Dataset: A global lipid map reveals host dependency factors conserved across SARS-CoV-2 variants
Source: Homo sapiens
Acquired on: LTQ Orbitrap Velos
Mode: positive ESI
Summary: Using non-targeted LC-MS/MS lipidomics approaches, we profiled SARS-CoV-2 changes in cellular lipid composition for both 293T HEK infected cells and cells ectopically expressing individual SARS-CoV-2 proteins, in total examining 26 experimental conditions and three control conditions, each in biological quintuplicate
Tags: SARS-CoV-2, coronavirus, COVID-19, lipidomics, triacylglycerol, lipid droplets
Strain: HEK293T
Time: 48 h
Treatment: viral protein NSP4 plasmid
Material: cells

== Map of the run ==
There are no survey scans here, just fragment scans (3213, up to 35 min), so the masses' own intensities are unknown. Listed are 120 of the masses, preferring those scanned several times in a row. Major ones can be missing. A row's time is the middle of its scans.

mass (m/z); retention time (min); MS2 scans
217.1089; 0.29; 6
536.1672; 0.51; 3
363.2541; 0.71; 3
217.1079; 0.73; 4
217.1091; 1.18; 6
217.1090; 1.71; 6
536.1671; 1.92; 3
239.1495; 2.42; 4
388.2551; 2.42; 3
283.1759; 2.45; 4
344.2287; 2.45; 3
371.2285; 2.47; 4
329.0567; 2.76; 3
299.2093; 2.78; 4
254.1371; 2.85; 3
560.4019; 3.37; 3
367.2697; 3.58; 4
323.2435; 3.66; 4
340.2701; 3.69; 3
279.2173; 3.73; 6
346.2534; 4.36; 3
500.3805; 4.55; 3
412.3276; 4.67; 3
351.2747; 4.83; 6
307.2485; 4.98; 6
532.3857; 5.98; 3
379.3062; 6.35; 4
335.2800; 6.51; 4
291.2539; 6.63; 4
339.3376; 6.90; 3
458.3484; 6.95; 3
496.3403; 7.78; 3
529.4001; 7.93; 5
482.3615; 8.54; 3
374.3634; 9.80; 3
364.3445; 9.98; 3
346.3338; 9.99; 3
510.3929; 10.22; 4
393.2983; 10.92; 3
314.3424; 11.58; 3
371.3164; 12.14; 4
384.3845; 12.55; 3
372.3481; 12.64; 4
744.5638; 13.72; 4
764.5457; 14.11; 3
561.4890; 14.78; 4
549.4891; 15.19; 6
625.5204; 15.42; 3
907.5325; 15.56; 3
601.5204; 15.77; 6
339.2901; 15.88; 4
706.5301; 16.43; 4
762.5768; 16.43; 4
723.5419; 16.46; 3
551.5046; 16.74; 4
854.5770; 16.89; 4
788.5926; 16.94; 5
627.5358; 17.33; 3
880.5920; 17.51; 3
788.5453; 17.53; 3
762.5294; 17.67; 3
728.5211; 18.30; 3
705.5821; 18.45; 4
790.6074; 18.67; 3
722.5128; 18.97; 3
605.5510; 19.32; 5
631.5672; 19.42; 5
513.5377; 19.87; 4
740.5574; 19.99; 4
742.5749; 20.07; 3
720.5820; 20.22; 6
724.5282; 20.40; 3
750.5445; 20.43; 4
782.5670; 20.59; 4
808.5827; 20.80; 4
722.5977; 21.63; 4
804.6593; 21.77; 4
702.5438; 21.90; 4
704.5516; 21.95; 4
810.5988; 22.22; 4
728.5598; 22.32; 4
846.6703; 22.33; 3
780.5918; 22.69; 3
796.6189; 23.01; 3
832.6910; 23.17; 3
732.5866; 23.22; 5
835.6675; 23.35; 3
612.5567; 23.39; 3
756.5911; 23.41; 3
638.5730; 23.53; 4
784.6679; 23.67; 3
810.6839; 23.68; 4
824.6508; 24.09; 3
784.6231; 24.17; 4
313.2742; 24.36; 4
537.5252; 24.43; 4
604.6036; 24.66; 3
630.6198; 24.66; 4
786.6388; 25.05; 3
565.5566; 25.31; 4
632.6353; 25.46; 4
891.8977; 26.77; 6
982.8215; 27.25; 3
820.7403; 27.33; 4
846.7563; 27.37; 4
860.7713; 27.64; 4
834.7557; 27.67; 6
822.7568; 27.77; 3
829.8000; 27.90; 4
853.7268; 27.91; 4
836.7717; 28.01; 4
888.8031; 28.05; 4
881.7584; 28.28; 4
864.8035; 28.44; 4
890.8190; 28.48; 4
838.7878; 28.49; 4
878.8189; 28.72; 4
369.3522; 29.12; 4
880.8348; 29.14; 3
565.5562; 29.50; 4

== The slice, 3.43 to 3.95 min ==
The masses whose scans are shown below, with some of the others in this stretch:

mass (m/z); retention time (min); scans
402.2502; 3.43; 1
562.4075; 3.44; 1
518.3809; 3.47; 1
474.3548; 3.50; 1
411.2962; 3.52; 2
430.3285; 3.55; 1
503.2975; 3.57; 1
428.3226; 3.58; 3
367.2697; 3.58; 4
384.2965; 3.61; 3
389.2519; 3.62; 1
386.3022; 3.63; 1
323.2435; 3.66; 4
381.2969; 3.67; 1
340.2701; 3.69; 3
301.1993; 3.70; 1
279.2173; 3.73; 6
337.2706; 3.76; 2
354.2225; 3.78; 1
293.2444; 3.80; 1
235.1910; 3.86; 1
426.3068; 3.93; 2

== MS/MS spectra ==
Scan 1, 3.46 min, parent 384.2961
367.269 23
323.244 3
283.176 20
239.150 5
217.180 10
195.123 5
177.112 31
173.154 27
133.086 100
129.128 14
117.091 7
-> Ion C18H42NO7+, likely [M+NH4]+ of C18H38O7; structure open. Likely class: Organooxygen compounds.
Chance of each structure for C18H38O7 [M+NH4]+: CCCCCCOCCOCCOCCOCCOCCOCCO: 0.43 | CCC(C)CCOCCOCCOCCOCCOCCOCCO: 0.08 | not listed: 0.49
Assigned peaks: 117.091: C6H13O2+ | 129.128: C8H17O+ | 133.086: C6H13O3+ | 173.154: C10H21O2+ | 177.112: C8H17O4+ | 195.123: C8H19O5+ (C10H23NO2 lost) | 239.150: C10H23O6+ (C8H19NO lost) | 283.176: C12H27O7+ (C6H15N lost) | 367.269: C18H39O7+ (NH3 lost)

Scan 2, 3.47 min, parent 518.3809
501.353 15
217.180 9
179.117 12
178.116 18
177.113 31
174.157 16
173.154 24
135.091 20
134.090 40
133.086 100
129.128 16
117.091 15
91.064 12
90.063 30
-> Tentative composition C24H54NO10+. The selected precursor is its M+2 isotope peak.

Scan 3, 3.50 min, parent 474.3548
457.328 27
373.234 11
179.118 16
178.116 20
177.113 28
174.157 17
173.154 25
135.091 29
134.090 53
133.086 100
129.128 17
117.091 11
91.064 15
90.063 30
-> Tentative composition C24H48N3O6+.
Assigned peaks: 117.091: C6H13O2+ | 129.128: C8H17O+ | 173.154: C10H21O2+ | 179.118: C10H15N2O+ | 373.234: C18H33N2O6+ (C6H15N lost) | 457.328: C24H45N2O6+ (NH3 lost)

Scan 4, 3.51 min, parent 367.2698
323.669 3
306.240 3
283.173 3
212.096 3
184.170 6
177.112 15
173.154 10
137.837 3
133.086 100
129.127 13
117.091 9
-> Elutes with scan 1, and together they fit one molecule, C18H38O7, as [M+NH4]+ there and [M+H]+ here. That would make the ion C18H39O7+.
Chance of each structure for C18H38O7 [M+H]+: CCCCCCOCCOCCOCCOCCOCCOCCO: 0.34 | CCC(C)CCOCCOCCOCCOCCOCCOCCO: 0.07 | not listed: 0.59
Assigned peaks: 117.091: C6H13O2+ | 129.127: C8H17O+ | 133.086: C6H13O3+ | 173.154: C10H21O2+ (C8H18O5 lost) | 177.112: C8H17O4+ (C10H22O3 lost)

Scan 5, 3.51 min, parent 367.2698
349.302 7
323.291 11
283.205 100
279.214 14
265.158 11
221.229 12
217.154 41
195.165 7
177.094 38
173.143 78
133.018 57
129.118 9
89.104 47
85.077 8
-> Elutes with scan 1, and the two masses fit one molecule, C18H38O7, as [M+NH4]+ there and [M+H]+ here. So this ion is probably C18H39O7+.

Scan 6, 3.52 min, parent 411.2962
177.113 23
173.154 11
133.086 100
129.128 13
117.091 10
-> Ion C20H43O8+, likely [M+H]+ of C20H42O8; structure open. Likely class: Organooxygen compounds.
Chance of each structure for C20H42O8 [M+H]+: CCCCCCOCCOCCOCCOCCOCCOCCOCCO: 0.35 | CCC(C)CCOCCOCCOCCOCCOCCOCCOCCO: 0.06 | CC(C)(C)CCOCCOCCOCCOCCOCCOCCOCCO: 0.04 | not listed: 0.55
Assigned peaks: 117.091: C6H13O2+ | 129.128: C8H17O+ | 133.086: C6H13O3+ | 173.154: C10H21O2+ | 177.113: C8H17O4+

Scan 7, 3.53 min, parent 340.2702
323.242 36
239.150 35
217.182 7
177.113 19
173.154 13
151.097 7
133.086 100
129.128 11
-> Ion C16H38NO6+, likely [M+NH4]+ of C16H34O6; structure open. Likely class: Organooxygen compounds.
Chance of each structure for C16H34O6 [M+NH4]+: 2-[2-[2-[2-(2-hexoxyethoxy)ethoxy]ethoxy]ethoxy]ethanol, CCCCCCOCCOCCOCCOCCOCCO: 0.35 | CCC(C)CCOCCOCCOCCOCCOCCO: 0.25 | CC(C)CCCOCCOCCOCCOCCOCCO: 0.09 | not listed: 0.31
Assigned peaks: 129.128: C8H17O+ | 133.086: C6H13O3+ | 151.097: C6H15O4+ (C10H23NO2 lost) | 173.154: C10H21O2+ | 177.113: C8H17O4+ | 239.150: C10H23O6+ (C6H15N lost)

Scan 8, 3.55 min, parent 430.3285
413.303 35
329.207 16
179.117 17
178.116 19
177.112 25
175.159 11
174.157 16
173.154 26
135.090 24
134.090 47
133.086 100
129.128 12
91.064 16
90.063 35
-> Tentative composition C22H44N3O5+.
Assigned peaks: 129.128: C8H17O+ | 173.154: C10H21O2+ | 329.207: C16H29N2O5+ (C6H15N lost) | 413.303: C22H41N2O5+ (NH3 lost)

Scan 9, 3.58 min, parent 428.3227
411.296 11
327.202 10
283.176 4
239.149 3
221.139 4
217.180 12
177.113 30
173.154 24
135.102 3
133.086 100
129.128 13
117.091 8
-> Appears at about the same time as scan 6, and the two masses fit one molecule, C20H42O8, as [M+H]+ there and [M+NH4]+ here. [M+NH4]+ of C20H42O8; best candidate, uncertain: CCCCCCOCCOCCOCCOCCOCCOCCOCCO.
Chance of each structure for C20H42O8 [M+NH4]+: CCCCCCOCCOCCOCCOCCOCCOCCOCCO: 0.51 | CCC(C)CCOCCOCCOCCOCCOCCOCCOCCO: 0.10 | CC(C)(C)CCOCCOCCOCCOCCOCCOCCOCCO: 0.06 | CCCC(C)COCCOCCOCCOCCOCCOCCOCCO: 0.03 | not listed: 0.30
Assigned peaks: 117.091: C6H13O2+ | 129.128: C8H17O+ | 133.086: C6H13O3+ | 173.154: C10H21O2+ | 177.113: C8H17O4+ | 217.180: C12H25O3+ | 221.139: C10H21O5+ | 327.202: C14H31O8+ (C6H15N lost) | 411.296: C20H43O8+ (NH3 lost)

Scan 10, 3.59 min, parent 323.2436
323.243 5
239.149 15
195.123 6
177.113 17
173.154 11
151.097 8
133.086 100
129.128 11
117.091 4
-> Comes out with scan 7, and together they fit one molecule, C16H34O6, as [M+NH4]+ there and [M+H]+ here. So this ion is probably C16H35O6+.
Assigned peaks: 117.091: C6H13O2+ | 129.128: C8H17O+ (C8H18O5 lost) | 133.086: C6H13O3+ (C10H22O3 lost) | 151.097: C6H15O4+ (C10H20O2 lost) | 173.154: C10H21O2+ (C6H14O4 lost) | 177.113: C8H17O4+ (C8H18O2 lost) | 195.123: C8H19O5+ (C8H16O lost) | 239.149: C10H23O6+ (C6H12 lost) | 323.243: C16H35O6+ precursor

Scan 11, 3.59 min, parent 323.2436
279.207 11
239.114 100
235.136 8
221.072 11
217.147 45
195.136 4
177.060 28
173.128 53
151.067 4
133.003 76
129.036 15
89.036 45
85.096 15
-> Appears at about the same time as scan 7, and together they fit one molecule, C16H34O6, as [M+NH4]+ there and [M+H]+ here. So this ion is probably C16H35O6+.

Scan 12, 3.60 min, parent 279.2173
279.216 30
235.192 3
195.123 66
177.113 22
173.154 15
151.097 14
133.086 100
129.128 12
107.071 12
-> Ion C14H31O5+, likely [M+H]+ of C14H30O5; structure open. Likely class: Organooxygen compounds.
Chance of each structure for C14H30O5 [M+H]+: 2-[2-[2-(2-hexoxyethoxy)ethoxy]ethoxy]ethanol, CCCCCCOCCOCCOCCOCCO (in silico): 0.13 | 2-[2-[2-[2-(3-methylpentoxy)ethoxy]ethoxy]ethoxy]ethanol, CCC(C)CCOCCOCCOCCOCCO: 0.06 | 2-[2-[2-[2-(4-methylpentoxy)ethoxy]ethoxy]ethoxy]ethanol, CC(C)CCCOCCOCCOCCOCCO: 0.03 | not listed: 0.78
Assigned peaks: 107.071: C4H11O3+ (C10H20O2 lost) | 129.128: C8H17O+ (C6H14O4 lost) | 133.086: C6H13O3+ (C8H18O2 lost) | 151.097: C6H15O4+ (C8H16O lost) | 173.154: C10H21O2+ (C4H10O3 lost) | 177.113: C8H17O4+ (C6H14O lost) | 195.123: C8H19O5+ (C6H12 lost) | 279.216: C14H31O5+ precursor

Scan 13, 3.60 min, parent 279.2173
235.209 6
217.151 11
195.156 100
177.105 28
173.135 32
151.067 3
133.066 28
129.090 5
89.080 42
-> Ion formula C14H31O5+; adduct and structure open. A better scan would help confirm this. Some main peaks are unassigned, so the spectrum may be mixed.

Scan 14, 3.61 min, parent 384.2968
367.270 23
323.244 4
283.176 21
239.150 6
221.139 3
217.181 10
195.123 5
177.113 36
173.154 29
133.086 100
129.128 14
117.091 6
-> Ion C18H42NO7+, likely [M+NH4]+ of C18H38O7; structure open. Likely class: Organooxygen compounds.
Chance of each structure for C18H38O7 [M+NH4]+: CCCCCCOCCOCCOCCOCCOCCOCCO: 0.43 | CCC(C)CCOCCOCCOCCOCCOCCOCCO: 0.08 | not listed: 0.49
Assigned peaks: 117.091: C6H13O2+ | 129.128: C8H17O+ | 133.086: C6H13O3+ | 173.154: C10H21O2+ | 177.113: C8H17O4+ | 195.123: C8H19O5+ (C10H23NO2 lost) | 239.150: C10H23O6+ (C8H19NO lost) | 283.176: C12H27O7+ (C6H15N lost) | 367.270: C18H39O7+ (NH3 lost)

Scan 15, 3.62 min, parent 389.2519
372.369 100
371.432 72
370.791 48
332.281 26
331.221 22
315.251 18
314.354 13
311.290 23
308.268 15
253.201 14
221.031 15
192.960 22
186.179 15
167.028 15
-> Appears at about the same time as scan 1, and together they fit one molecule, C18H38O7, as [M+NH4]+ there and [M+Na]+ here. That would make the ion C18H38NaO7+.

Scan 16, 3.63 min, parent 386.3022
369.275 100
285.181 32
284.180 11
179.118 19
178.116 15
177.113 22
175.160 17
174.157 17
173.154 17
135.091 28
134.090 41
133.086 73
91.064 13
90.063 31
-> Tentative composition C20H40N3O4+.
Assigned peaks: 173.154: C10H21O2+ | 179.118: C10H15N2O+ | 285.181: C14H25N2O4+ (C6H15N lost) | 369.275: C20H37N2O4+ (NH3 lost)

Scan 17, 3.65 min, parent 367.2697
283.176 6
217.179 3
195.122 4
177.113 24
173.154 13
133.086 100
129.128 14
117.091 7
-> Appears at about the same time as scan 1, and the two masses fit one molecule, C18H38O7, as [M+NH4]+ there and [M+H]+ here. That would make the ion C18H39O7+.
Chance of each structure for C18H38O7 [M+H]+: CCCCCCOCCOCCOCCOCCOCCOCCO: 0.34 | CCC(C)CCOCCOCCOCCOCCOCCOCCO: 0.07 | not listed: 0.59
Assigned peaks: 117.091: C6H13O2+ | 129.128: C8H17O+ | 133.086: C6H13O3+ | 173.154: C10H21O2+ (C8H18O5 lost) | 177.113: C8H17O4+ (C10H22O3 lost) | 283.176: C12H27O7+ (C6H12 lost)

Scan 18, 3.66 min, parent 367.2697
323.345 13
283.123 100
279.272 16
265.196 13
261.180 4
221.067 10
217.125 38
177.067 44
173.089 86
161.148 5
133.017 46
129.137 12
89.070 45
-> Comes out with scan 1, and the two masses fit one molecule, C18H38O7, as [M+NH4]+ there and [M+H]+ here. The ion is then C18H39O7+.

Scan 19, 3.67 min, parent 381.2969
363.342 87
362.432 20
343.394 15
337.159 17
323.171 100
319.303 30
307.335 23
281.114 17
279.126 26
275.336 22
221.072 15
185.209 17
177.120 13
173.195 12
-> Ion formula C18H41N2O6+; adduct and structure open. This ion alone may not settle the call. Some main peaks are unassigned, so the spectrum may be mixed.

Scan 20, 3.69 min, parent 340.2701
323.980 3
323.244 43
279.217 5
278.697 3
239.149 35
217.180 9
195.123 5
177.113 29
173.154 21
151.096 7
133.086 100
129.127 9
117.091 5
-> Ion C16H38NO6+, likely [M+NH4]+ of C16H34O6; structure open. Likely class: Organooxygen compounds.
Chance of each structure for C16H34O6 [M+NH4]+: 2-[2-[2-[2-(2-hexoxyethoxy)ethoxy]ethoxy]ethoxy]ethanol, CCCCCCOCCOCCOCCOCCOCCO: 0.35 | CCC(C)CCOCCOCCOCCOCCOCCO: 0.25 | CC(C)CCCOCCOCCOCCOCCOCCO: 0.09 | not listed: 0.31
Assigned peaks: 117.091: C6H13O2+ | 129.127: C8H17O+ | 133.086: C6H13O3+ | 151.096: C6H15O4+ (C10H23NO2 lost) | 173.154: C10H21O2+ | 177.113: C8H17O4+ | 195.123: C8H19O5+ (C8H19NO lost) | 239.149: C10H23O6+ (C6H15N lost) | 279.217: C14H31O5+ (C2H7NO lost) | 323.244: C16H35O6+ (NH3 lost)

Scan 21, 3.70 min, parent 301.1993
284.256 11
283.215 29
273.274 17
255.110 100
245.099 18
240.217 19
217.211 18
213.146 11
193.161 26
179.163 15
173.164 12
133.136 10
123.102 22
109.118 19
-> Elutes with scan 12, and together they fit one molecule, C14H30O5, as [M+H]+ there and [M+Na]+ here. So this ion is probably C14H30NaO5+.

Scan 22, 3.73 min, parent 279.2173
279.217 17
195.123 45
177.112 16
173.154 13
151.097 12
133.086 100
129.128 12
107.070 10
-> Ion C14H31O5+, likely [M+H]+ of C14H30O5; structure open. Likely class: Organooxygen compounds.
Chance of each structure for C14H30O5 [M+H]+: 2-[2-[2-(2-hexoxyethoxy)ethoxy]ethoxy]ethanol, CCCCCCOCCOCCOCCOCCO (in silico): 0.13 | 2-[2-[2-[2-(3-methylpentoxy)ethoxy]ethoxy]ethoxy]ethanol, CCC(C)CCOCCOCCOCCOCCO: 0.06 | 2-[2-[2-[2-(4-methylpentoxy)ethoxy]ethoxy]ethoxy]ethanol, CC(C)CCCOCCOCCOCCOCCO: 0.03 | not listed: 0.78
Assigned peaks: 107.070: C4H11O3+ (C10H20O2 lost) | 129.128: C8H17O+ (C6H14O4 lost) | 133.086: C6H13O3+ (C8H18O2 lost) | 151.097: C6H15O4+ (C8H16O lost) | 173.154: C10H21O2+ (C4H10O3 lost) | 177.112: C8H17O4+ (C6H14O lost) | 195.123: C8H19O5+ (C6H12 lost) | 279.217: C14H31O5+ precursor

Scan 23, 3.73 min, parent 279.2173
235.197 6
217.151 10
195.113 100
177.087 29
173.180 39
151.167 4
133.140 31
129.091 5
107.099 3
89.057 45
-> Ion formula C14H31O5+; adduct and structure open. A better scan would help confirm this. Some main peaks are unassigned, so the spectrum may be mixed.

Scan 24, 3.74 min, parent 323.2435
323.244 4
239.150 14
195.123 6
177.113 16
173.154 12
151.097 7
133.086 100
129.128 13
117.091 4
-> This mass peaks at the same time as that of scan 7, and the two masses fit one molecule, C16H34O6, as [M+NH4]+ there and [M+H]+ here. The ion is then C16H35O6+.
Assigned peaks: 117.091: C6H13O2+ | 129.128: C8H17O+ (C8H18O5 lost) | 133.086: C6H13O3+ (C10H22O3 lost) | 151.097: C6H15O4+ (C10H20O2 lost) | 173.154: C10H21O2+ (C6H14O4 lost) | 177.113: C8H17O4+ (C8H18O2 lost) | 195.123: C8H19O5+ (C8H16O lost) | 239.150: C10H23O6+ (C6H12 lost) | 323.244: C16H35O6+ precursor

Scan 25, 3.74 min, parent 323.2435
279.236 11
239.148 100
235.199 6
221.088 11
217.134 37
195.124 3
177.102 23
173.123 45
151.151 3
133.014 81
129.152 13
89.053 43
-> This mass peaks at the same time as that of scan 7, and together they fit one molecule, C16H34O6, as [M+NH4]+ there and [M+H]+ here. That would make the ion C16H35O6+.

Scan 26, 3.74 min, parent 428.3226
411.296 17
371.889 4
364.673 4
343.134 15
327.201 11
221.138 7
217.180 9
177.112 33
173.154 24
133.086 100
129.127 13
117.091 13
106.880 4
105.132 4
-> This mass peaks at the same time as that of scan 6, and the two masses fit one molecule, C20H42O8, as [M+H]+ there and [M+NH4]+ here. So this ion is probably C20H46NO8+.
Chance of each structure for C20H42O8 [M+NH4]+: CCCCCCOCCOCCOCCOCCOCCOCCOCCO: 0.51 | CCC(C)CCOCCOCCOCCOCCOCCOCCOCCO: 0.10 | CC(C)(C)CCOCCOCCOCCOCCOCCOCCOCCO: 0.06 | CCCC(C)COCCOCCOCCOCCOCCOCCOCCO: 0.03 | not listed: 0.30
Assigned peaks: 117.091: C6H13O2+ | 129.127: C8H17O+ | 133.086: C6H13O3+ | 173.154: C10H21O2+ | 177.112: C8H17O4+ | 217.180: C12H25O3+ | 327.201: C14H31O8+ (C6H15N lost) | 411.296: C20H43O8+ (NH3 lost)

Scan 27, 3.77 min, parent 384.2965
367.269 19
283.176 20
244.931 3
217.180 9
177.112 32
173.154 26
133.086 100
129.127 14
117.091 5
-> Ion C18H42NO7+, likely [M+NH4]+ of C18H38O7; structure open. Likely class: Organooxygen compounds.
Chance of each structure for C18H38O7 [M+NH4]+: CCCCCCOCCOCCOCCOCCOCCOCCO: 0.43 | CCC(C)CCOCCOCCOCCOCCOCCOCCO: 0.08 | not listed: 0.49
Assigned peaks: 117.091: C6H13O2+ | 129.127: C8H17O+ | 133.086: C6H13O3+ | 173.154: C10H21O2+ | 177.112: C8H17O4+ | 283.176: C12H27O7+ (C6H15N lost) | 367.269: C18H39O7+ (NH3 lost)

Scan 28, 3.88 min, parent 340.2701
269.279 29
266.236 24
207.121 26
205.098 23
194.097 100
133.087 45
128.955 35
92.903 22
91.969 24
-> Ion formula C16H38NO6+; adduct and structure open. A better scan would help confirm this.

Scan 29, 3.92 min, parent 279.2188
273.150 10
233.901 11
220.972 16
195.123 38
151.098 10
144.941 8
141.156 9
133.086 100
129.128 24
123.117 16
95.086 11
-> Low-mass fragments fit 151.098 C7H11N4+, 133.086 C6H13O3+, 129.128 C8H17O+. No confident formula. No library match.

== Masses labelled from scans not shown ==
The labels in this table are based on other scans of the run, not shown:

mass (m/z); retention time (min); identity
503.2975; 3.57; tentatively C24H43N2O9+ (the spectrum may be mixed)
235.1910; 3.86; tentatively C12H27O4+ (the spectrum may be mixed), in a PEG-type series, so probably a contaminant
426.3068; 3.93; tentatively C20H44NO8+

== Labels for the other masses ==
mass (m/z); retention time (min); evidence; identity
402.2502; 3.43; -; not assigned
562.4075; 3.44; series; probably an ethoxylated polymer, in a series 44.026 Da apart in neutral mass
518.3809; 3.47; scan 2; perhaps an isotope peak of C24H54NO10+, in a PEG-type series, so probably a contaminant
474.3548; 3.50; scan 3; tentatively C24H48N3O6+
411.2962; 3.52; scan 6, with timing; probably [M+H]+ of the molecule that gives 428.3226 (tentatively CCCCCCOCCOCCOCCOCCOCCOCCOCCO), usually a lab contaminant
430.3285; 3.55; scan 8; tentatively C22H44N3O5+
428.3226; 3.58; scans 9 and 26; tentatively CCCCCCOCCOCCOCCOCCOCCOCCOCCO, C20H42O8 [M+NH4]+, usually a lab contaminant
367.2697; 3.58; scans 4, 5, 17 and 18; probably C18H38O7 [M+H]+, in a PEG-type series, so probably a contaminant
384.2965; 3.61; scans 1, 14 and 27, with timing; probably [M+NH4]+ of the molecule that gives 367.2697 (C18H38O7), in a PEG-type series, so probably a contaminant
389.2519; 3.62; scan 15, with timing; probably [M+Na]+ of the molecule that gives 367.2697 (C18H38O7), in a PEG-type series, so probably a contaminant
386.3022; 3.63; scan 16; tentatively C20H40N3O4+
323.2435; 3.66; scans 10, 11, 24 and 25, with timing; probably [M+H]+ of the molecule that gives 340.2701 (C16H34O6), in a PEG-type series, so probably a contaminant
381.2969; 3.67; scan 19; probably C18H41N2O6+ (the spectrum may be mixed)
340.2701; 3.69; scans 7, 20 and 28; probably C16H34O6 [M+NH4]+, in a PEG-type series, so probably a contaminant
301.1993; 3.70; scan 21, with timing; probably [M+Na]+ of the molecule that gives 279.2173 (C14H30O5), in a PEG-type series, so probably a contaminant
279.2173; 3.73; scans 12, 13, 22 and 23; probably C14H30O5 [M+H]+, in a PEG-type series, so probably a contaminant
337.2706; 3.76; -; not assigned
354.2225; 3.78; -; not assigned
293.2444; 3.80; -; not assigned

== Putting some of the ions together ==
- At 3.58 min, 2 masses probably come from one molecule, tentatively CCCCCCOCCOCCOCCOCCOCCOCCOCCO (C20H42O8), usually a lab contaminant: 428.3226 [M+NH4]+ and 411.2962 [M+H]+.
- At 3.58 min, 3 masses probably come from one molecule, C18H38O7, in a PEG-type series, so probably a contaminant: 367.2697 [M+H]+, 389.2519 [M+Na]+ and 384.2965 [M+NH4]+.
- At 3.69 min, 2 masses probably come from one molecule, C16H34O6, in a PEG-type series, so probably a contaminant: 340.2701 [M+NH4]+ and 323.2435 [M+H]+.
- At 3.73 min, 2 masses probably come from one molecule, C14H30O5, in a PEG-type series, so probably a contaminant: 279.2173 [M+H]+ and 301.1993 [M+Na]+.